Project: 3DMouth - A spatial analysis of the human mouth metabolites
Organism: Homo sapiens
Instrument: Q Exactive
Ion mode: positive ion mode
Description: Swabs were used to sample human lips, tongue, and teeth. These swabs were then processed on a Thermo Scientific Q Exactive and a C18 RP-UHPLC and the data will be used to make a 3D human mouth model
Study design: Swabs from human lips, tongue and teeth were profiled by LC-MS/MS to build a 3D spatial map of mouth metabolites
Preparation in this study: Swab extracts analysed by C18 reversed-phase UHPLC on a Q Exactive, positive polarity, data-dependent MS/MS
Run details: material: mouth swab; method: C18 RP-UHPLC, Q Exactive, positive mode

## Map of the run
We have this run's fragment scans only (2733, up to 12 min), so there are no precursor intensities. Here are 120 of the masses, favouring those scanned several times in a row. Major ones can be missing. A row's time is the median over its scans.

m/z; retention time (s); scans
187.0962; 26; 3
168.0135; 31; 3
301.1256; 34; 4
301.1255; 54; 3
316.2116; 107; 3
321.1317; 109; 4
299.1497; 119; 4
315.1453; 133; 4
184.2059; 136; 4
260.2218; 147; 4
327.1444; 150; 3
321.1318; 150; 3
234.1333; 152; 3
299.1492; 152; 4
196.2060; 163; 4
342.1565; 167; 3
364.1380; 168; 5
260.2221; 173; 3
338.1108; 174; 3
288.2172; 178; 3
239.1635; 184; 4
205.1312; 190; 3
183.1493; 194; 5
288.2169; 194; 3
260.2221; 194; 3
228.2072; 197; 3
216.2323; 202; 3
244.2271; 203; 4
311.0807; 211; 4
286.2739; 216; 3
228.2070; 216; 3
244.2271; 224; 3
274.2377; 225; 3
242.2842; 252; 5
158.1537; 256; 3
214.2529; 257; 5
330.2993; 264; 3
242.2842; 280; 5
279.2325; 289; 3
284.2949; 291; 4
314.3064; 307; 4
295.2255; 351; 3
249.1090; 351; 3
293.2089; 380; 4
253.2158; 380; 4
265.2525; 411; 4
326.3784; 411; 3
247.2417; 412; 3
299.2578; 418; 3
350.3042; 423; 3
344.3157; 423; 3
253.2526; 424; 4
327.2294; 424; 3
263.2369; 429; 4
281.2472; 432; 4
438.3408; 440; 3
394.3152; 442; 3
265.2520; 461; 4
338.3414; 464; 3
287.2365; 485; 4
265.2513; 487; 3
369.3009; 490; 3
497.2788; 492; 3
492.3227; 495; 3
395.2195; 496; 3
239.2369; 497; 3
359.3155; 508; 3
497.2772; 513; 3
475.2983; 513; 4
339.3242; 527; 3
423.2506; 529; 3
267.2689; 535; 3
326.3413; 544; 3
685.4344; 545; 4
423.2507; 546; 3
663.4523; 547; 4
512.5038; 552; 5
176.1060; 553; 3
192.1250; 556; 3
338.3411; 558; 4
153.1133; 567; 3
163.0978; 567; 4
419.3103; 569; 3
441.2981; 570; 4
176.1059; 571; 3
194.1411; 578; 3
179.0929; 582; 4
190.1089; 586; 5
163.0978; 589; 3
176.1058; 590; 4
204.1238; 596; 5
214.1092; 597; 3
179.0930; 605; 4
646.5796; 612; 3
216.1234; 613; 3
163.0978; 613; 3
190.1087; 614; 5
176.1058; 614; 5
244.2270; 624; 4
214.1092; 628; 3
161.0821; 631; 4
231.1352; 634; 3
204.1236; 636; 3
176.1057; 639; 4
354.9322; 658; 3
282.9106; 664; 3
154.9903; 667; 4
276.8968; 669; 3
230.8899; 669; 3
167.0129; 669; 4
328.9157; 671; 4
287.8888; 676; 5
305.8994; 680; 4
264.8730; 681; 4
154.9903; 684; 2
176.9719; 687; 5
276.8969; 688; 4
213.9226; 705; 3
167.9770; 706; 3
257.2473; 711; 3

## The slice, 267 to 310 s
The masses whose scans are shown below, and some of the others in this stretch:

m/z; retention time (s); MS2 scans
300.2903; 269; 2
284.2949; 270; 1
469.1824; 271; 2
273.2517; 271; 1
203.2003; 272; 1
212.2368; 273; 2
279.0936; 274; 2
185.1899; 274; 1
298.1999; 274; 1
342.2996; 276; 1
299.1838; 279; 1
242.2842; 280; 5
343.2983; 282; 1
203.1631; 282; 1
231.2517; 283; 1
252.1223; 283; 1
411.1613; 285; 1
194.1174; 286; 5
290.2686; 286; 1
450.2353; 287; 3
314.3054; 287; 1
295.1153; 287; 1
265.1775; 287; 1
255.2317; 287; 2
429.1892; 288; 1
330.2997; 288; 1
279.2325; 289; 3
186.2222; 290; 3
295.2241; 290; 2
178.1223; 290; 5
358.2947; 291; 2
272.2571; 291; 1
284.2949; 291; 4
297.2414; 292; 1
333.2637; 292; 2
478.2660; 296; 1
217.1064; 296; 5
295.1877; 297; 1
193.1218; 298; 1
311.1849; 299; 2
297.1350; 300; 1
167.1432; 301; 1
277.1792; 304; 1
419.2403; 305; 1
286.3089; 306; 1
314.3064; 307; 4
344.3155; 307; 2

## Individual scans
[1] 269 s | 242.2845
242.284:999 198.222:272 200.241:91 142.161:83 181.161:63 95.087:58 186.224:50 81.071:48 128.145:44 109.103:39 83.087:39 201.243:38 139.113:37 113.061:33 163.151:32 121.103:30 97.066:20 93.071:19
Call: Ion formula C16H36N+; adduct and structure open.

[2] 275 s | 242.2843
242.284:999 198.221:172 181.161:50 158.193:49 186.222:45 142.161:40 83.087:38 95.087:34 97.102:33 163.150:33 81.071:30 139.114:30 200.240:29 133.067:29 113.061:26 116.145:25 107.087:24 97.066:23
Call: Ion formula C16H36N+; adduct and structure open.

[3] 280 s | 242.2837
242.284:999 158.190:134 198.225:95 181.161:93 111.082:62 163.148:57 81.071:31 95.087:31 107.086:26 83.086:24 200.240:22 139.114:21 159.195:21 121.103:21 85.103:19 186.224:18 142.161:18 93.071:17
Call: Ion formula C16H36N+; adduct and structure open.

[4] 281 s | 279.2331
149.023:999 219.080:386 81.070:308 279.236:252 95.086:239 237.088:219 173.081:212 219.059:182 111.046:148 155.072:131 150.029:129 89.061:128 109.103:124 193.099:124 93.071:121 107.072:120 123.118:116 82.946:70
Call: Best ion formula, uncertain: C18H31O2+. This scan alone may not settle the call.

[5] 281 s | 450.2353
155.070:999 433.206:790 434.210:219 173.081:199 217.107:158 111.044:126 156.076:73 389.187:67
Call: [M+NH4]+ of C20H32O10, probably 1,4,7,14,17,20-hexaoxacyclohexacosane-8,13,21,26-tetrone, O=C1CCCCC(=O)OCCOCCOC(=O)CCCCC(=O)OCCOCCO1. Confidence 0.73. Class: Carboxylic acids and derivatives.
Chance of each structure for C20H32O10 [M+NH4]+: 0.73 1,4,7,14,17,20-hexaoxacyclohexacosane-8,13,21,26-tetrone, O=C1CCCCC(=O)OCCOCCOC(=O)CCCCC(=O)OCCOCCO1; 0.27 none of these
Peaks: 111.044 = C6H7O2+; 155.070 = C8H11O3+; 173.081 = C8H13O4+; 217.107 = C10H17O5+; 433.206 = C20H33O10+ (loss of NH3)

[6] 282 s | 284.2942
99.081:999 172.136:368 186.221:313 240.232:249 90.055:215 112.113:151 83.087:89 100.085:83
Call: By mass alone: 112.113 C7H14N+, 83.087 C6H11+.

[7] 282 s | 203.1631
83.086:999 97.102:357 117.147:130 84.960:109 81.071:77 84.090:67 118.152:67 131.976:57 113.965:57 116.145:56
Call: Ion C11H23O3+, likely [M+H]+ of C11H22O3; structure open. Confidence 0.81.
Chance of each structure for C11H22O3 [M+H]+: 0.18 2-Hydroxyundecanoate, CCCCCCCCCC(O)C(=O)O; 0.82 none of these
Peaks: 81.071 = C6H9+; 83.086 = C6H11+; 97.102 = C7H13+

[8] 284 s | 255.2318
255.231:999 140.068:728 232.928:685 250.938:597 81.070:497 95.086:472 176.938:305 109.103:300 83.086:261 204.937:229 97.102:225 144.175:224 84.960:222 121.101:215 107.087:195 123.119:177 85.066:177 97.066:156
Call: Ion formula C16H31O2+; adduct and structure open.

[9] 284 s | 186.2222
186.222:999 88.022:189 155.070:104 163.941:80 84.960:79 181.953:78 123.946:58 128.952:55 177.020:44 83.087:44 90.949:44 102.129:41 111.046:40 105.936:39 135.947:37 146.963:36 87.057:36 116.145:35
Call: Best ion formula, uncertain: C12H28N+. May be an in-source fragment.

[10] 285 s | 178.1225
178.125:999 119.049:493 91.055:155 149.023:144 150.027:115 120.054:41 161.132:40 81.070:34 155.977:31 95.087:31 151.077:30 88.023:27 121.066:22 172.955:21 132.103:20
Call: Candidate ion formulas, none certain: C11H16NO+ 0.48. Losses from the precursor: C3H9N to 119.049. By mass alone: 95.087 C7H11+, 91.055 C7H7+, 81.070 C6H9+. Possible markers: 91.055 (benzyl or tropylium).

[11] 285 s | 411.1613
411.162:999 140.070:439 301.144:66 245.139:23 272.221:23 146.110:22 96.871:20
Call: Ion formula C18H28NaO9+; adduct and structure open. This ion alone may not settle the call.

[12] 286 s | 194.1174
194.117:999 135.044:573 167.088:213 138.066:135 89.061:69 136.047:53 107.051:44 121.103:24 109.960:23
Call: Ion formula C11H16NO2+; adduct and structure open. Confidence 0.99.
Peaks: 107.051 = C7H7O+ (loss of C4H9NO); 121.103 = C9H13+ (loss of C2H3NO2); 135.044 = C8H7O2+ (loss of C3H9N); 194.117 = precursor

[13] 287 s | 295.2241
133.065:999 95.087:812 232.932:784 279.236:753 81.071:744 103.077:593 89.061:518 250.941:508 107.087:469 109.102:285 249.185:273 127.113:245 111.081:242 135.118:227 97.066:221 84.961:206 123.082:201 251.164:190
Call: Best ion formula, uncertain: C18H31O3+. This scan alone may not settle the call. Confidence 0.75.
Peaks: 81.071 = C6H9+; 95.087 = C7H11+; 97.066 = C6H9O+; 103.077 = C5H11O2+; 107.087 = C8H11+; 109.102 = C8H13+; 111.081 = C7H11O+; 123.082 = C8H11O+; 127.113 = C8H15O+; 133.065 = C9H9O+; 135.118 = C10H15+; 249.185 = C16H25O2+ (loss of C2H6O); 251.164 = C15H23O3+ (loss of C3H8)

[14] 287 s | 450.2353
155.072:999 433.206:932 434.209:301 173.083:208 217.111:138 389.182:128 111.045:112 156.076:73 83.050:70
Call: Ion formula C20H36NO10+; adduct and structure open. Confidence 0.99. Class: Carboxylic acids and derivatives.
Peaks: 83.050 = C5H7O+; 111.045 = C6H7O2+; 155.072 = C8H11O3+; 389.182 = C18H29O9+ (loss of C2H7NO); 433.206 = C20H33O10+ (loss of NH3)

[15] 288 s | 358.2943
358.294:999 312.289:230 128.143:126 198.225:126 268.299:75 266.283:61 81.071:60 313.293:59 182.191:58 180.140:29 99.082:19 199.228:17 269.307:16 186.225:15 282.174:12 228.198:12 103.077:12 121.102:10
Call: Ion formula C20H40NO4+; adduct and structure open. Confidence 0.94. Class: Carboxylic acids and derivatives.
Peaks: 81.071 = C6H9+; 99.082 = C6H11O+; 103.077 = C5H11O2+; 121.102 = C9H13+; 128.143 = C8H18N+; 180.140 = C11H18NO+; 182.191 = C12H24N+; 228.198 = C13H26NO2+; 266.283 = C18H36N+ (loss of C2H4O4); 268.299 = C18H38N+ (loss of C2H2O4); 312.289 = C19H38NO2+ (loss of CH2O2); 358.294 = precursor

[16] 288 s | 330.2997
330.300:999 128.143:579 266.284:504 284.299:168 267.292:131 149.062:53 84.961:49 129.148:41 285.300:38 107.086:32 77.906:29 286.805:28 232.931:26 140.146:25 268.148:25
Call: Best ion formula, uncertain: C19H40NO3+. Confidence 0.86.
Chance of each structure for C19H39NO3 [M+H]+: 0.17 10-hydroxy-2-(6-methylheptylamino)undecanoic acid, CC(C)CCCCCNC(CCCCCCCC(C)O)C(=O)O; 0.83 none of these
Peaks: 107.086 = C8H11+; 128.143 = C8H18N+; 266.284 = C18H36N+ (loss of CH2O2 + H2O); 330.300 = precursor

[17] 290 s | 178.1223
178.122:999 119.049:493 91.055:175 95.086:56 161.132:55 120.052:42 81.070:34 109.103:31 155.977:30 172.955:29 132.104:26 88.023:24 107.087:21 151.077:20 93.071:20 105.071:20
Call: Ion formula C11H16NO+; adduct and structure open. Confidence 1.00.
Peaks: 81.070 = C6H9+ (loss of C5H7NO); 91.055 = C7H7+ (loss of C4H9NO); 93.071 = C7H9+ (loss of C4H7NO); 95.086 = C7H11+ (loss of C4H5NO); 105.071 = C8H9+ (loss of C3H7NO); 107.087 = C8H11+ (loss of C3H5NO); 109.103 = C8H13+ (loss of C3H3NO); 119.049 = C8H7O+ (loss of C3H9N); 178.122 = precursor

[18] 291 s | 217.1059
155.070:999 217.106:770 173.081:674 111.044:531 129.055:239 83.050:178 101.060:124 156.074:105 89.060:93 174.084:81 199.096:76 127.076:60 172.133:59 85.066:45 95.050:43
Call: Ion formula C10H17O5+; adduct and structure open. Confidence 0.99.
Peaks: 83.050 = C5H7O+; 85.066 = C5H9O+; 89.060 = C4H9O2+; 95.050 = C6H7O+; 101.060 = C5H9O2+; 111.044 = C6H7O2+; 127.076 = C7H11O2+ (loss of C3H6O3); 129.055 = C6H9O3+ (loss of C4H8O2); 155.070 = C8H11O3+ (loss of C2H6O2); 173.081 = C8H13O4+ (loss of C2H4O); 199.096 = C10H15O4+ (loss of H2O); 217.106 = precursor

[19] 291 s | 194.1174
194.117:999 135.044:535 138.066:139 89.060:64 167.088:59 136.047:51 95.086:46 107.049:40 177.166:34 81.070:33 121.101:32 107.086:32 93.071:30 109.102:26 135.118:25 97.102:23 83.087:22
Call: Ion formula C11H16NO2+; adduct and structure open. Confidence 0.99.
Peaks: 81.070 = C6H9+; 83.087 = C6H11+; 93.071 = C7H9+; 95.086 = C7H11+ (loss of C4H5NO2); 97.102 = C7H13+ (loss of C4H3NO2); 107.049 = C7H7O+ (loss of C4H9NO); 107.086 = C8H11+ (loss of C3H5NO2); 109.102 = C8H13+ (loss of C3H3NO2); 121.101 = C9H13+ (loss of C2H3NO2); 135.044 = C8H7O2+ (loss of C3H9N); 135.118 = C10H15+ (loss of CHNO2); 194.117 = precursor

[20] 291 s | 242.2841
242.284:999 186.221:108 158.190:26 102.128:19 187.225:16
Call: Ion formula C16H36N+; adduct and structure open. Confidence 1.00. Class: Organonitrogen compounds.
Peaks: 102.128 = C6H16N+; 158.190 = C10H24N+ (loss of C6H12); 186.221 = C12H28N+ (loss of C4H8); 242.284 = precursor

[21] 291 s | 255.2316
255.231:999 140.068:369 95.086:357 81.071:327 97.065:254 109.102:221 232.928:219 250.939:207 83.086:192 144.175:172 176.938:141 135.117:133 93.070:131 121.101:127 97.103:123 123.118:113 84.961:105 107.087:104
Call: Ion formula C16H31O2+; adduct and structure open. Confidence 1.00.
Peaks: 81.071 = C6H9+; 83.086 = C6H11+; 93.070 = C7H9+; 95.086 = C7H11+; 97.065 = C6H9O+; 97.103 = C7H13+; 107.087 = C8H11+; 109.102 = C8H13+; 121.101 = C9H13+; 123.118 = C9H15+; 135.117 = C10H15+; 255.231 = precursor

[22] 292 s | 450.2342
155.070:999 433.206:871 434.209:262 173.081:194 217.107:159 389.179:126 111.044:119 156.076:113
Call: [M+NH4]+ of C20H32O10, probably 1,4,7,14,17,20-hexaoxacyclohexacosane-8,13,21,26-tetrone, O=C1CCCCC(=O)OCCOCCOC(=O)CCCCC(=O)OCCOCCO1. Confidence 0.74. Class: Carboxylic acids and derivatives.
Chance of each structure for C20H32O10 [M+NH4]+: 0.74 1,4,7,14,17,20-hexaoxacyclohexacosane-8,13,21,26-tetrone, O=C1CCCCC(=O)OCCOCCOC(=O)CCCCC(=O)OCCOCCO1; 0.26 none of these
Peaks: 111.044 = C6H7O2+; 155.070 = C8H11O3+; 173.081 = C8H13O4+; 217.107 = C10H17O5+; 389.179 = C18H29O9+ (loss of C2H7NO); 433.206 = C20H33O10+ (loss of NH3)

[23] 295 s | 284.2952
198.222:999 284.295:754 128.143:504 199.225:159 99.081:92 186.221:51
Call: Ion C18H38NO+, likely [M+H]+ of C18H37NO; structure open. Confidence 0.88.
Peaks: 99.081 = C6H11O+; 128.143 = C8H18N+; 186.221 = C12H28N+ (loss of C6H10O); 198.222 = C13H28N+ (loss of C5H10O); 284.295 = precursor

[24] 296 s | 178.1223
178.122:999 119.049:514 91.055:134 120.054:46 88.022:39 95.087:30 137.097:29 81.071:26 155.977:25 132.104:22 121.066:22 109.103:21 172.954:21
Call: Ion formula C11H16NO+; adduct and structure open. Confidence 1.00.
Peaks: 81.071 = C6H9+ (loss of C5H7NO); 91.055 = C7H7+ (loss of C4H9NO); 95.087 = C7H11+ (loss of C4H5NO); 109.103 = C8H13+ (loss of C3H3NO); 119.049 = C8H7O+ (loss of C3H9N); 121.066 = C8H9O+ (loss of C3H7N); 137.097 = C9H13O+ (loss of C2H3N); 178.122 = precursor

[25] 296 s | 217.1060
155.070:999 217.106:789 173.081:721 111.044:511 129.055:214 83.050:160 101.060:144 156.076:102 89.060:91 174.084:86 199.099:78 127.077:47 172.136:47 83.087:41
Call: Ion formula C10H17O5+; adduct and structure open. Confidence 0.99.
Peaks: 83.050 = C5H7O+; 83.087 = C6H11+; 89.060 = C4H9O2+; 101.060 = C5H9O2+; 111.044 = C6H7O2+; 127.077 = C7H11O2+ (loss of C3H6O3); 129.055 = C6H9O3+ (loss of C4H8O2); 155.070 = C8H11O3+ (loss of C2H6O2); 173.081 = C8H13O4+ (loss of C2H4O); 217.106 = precursor

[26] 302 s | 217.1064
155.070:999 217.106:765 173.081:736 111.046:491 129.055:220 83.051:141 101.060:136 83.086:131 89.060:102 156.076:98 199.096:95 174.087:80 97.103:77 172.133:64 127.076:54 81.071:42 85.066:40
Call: Ion formula C10H17O5+; adduct and structure open. Confidence 0.99.
Peaks: 81.071 = C6H9+; 83.051 = C5H7O+; 83.086 = C6H11+; 85.066 = C5H9O+; 89.060 = C4H9O2+; 97.103 = C7H13+; 101.060 = C5H9O2+; 111.046 = C6H7O2+; 127.076 = C7H11O2+ (loss of C3H6O3); 129.055 = C6H9O3+ (loss of C4H8O2); 155.070 = C8H11O3+ (loss of C2H6O2); 173.081 = C8H13O4+ (loss of C2H4O); 199.096 = C10H15O4+ (loss of H2O); 217.106 = precursor

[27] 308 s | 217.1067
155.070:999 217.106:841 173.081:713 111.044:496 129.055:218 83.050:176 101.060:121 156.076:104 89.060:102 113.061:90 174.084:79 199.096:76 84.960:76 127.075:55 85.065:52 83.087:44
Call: Ion formula C10H17O5+; adduct and structure open. Confidence 0.99.
Peaks: 83.050 = C5H7O+; 83.087 = C6H11+; 85.065 = C5H9O+; 89.060 = C4H9O2+; 101.060 = C5H9O2+; 111.044 = C6H7O2+; 113.061 = C6H9O2+; 127.075 = C7H11O2+ (loss of C3H6O3); 129.055 = C6H9O3+ (loss of C4H8O2); 155.070 = C8H11O3+ (loss of C2H6O2); 173.081 = C8H13O4+ (loss of C2H4O); 199.096 = C10H15O4+ (loss of H2O); 217.106 = precursor

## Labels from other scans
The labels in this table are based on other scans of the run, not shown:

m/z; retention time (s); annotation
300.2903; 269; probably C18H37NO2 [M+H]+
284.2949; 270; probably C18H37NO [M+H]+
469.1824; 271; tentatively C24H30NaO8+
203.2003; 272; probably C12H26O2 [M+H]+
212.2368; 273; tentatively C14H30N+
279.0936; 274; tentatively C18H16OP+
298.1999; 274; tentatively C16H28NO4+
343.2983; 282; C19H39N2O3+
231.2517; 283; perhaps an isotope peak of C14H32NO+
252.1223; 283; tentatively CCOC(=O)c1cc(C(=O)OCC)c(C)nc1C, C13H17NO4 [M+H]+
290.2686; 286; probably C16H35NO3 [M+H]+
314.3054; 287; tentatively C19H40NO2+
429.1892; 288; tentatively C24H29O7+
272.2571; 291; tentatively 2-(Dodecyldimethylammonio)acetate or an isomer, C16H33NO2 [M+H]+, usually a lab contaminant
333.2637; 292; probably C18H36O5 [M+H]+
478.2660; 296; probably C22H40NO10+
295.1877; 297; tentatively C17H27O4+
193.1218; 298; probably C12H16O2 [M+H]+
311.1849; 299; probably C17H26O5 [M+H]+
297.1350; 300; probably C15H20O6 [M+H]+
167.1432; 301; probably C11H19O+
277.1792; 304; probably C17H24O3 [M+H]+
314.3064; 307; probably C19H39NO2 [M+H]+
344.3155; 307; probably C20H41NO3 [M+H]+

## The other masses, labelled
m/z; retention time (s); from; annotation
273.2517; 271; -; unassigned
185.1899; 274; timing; probably [M+H-H2O]+ of the molecule that gives 203.2003 (C12H26O2)
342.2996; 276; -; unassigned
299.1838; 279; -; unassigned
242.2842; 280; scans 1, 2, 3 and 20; probably C16H36N+
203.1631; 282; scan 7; probably C11H22O3 [M+H]+
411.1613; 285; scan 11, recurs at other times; probably C18H28NaO9+ (perhaps background, or a peak's tail)
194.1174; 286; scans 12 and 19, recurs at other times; C11H16NO2+ (perhaps background, or a peak's tail)
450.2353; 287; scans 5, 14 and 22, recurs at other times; likely 1,4,7,14,17,20-hexaoxacyclohexacosane-8,13,21,26-tetrone, C20H32O10 [M+NH4]+, usually a lab contaminant (perhaps background, or a peak's tail)
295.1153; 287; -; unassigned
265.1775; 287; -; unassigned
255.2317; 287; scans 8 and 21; probably C16H31O2+
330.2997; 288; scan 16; tentatively C19H40NO3+
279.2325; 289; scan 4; tentatively C18H31O2+
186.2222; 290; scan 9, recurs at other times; tentatively C12H28N+ (perhaps background, or a peak's tail)
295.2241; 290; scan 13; tentatively C18H31O3+
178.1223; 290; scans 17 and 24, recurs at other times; C11H16NO+ (perhaps background, or a peak's tail)
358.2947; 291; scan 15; C20H40NO4+
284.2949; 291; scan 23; probably C18H37NO [M+H]+
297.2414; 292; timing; probably [M+H-2H2O]+ of the molecule that gives 333.2637 (C18H36O5)
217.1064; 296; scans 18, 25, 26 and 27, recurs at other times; C10H17O5+ (perhaps background, or a peak's tail)
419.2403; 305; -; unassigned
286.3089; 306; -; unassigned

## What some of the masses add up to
- At 272 s, 2 masses probably come from one molecule, C12H26O2: 203.2003 [M+H]+ and 185.1899 [M+H-H2O]+.
- At 292 s, 2 masses probably come from one molecule, C18H36O5: 333.2637 [M+H]+ and 297.2414 [M+H-2H2O]+.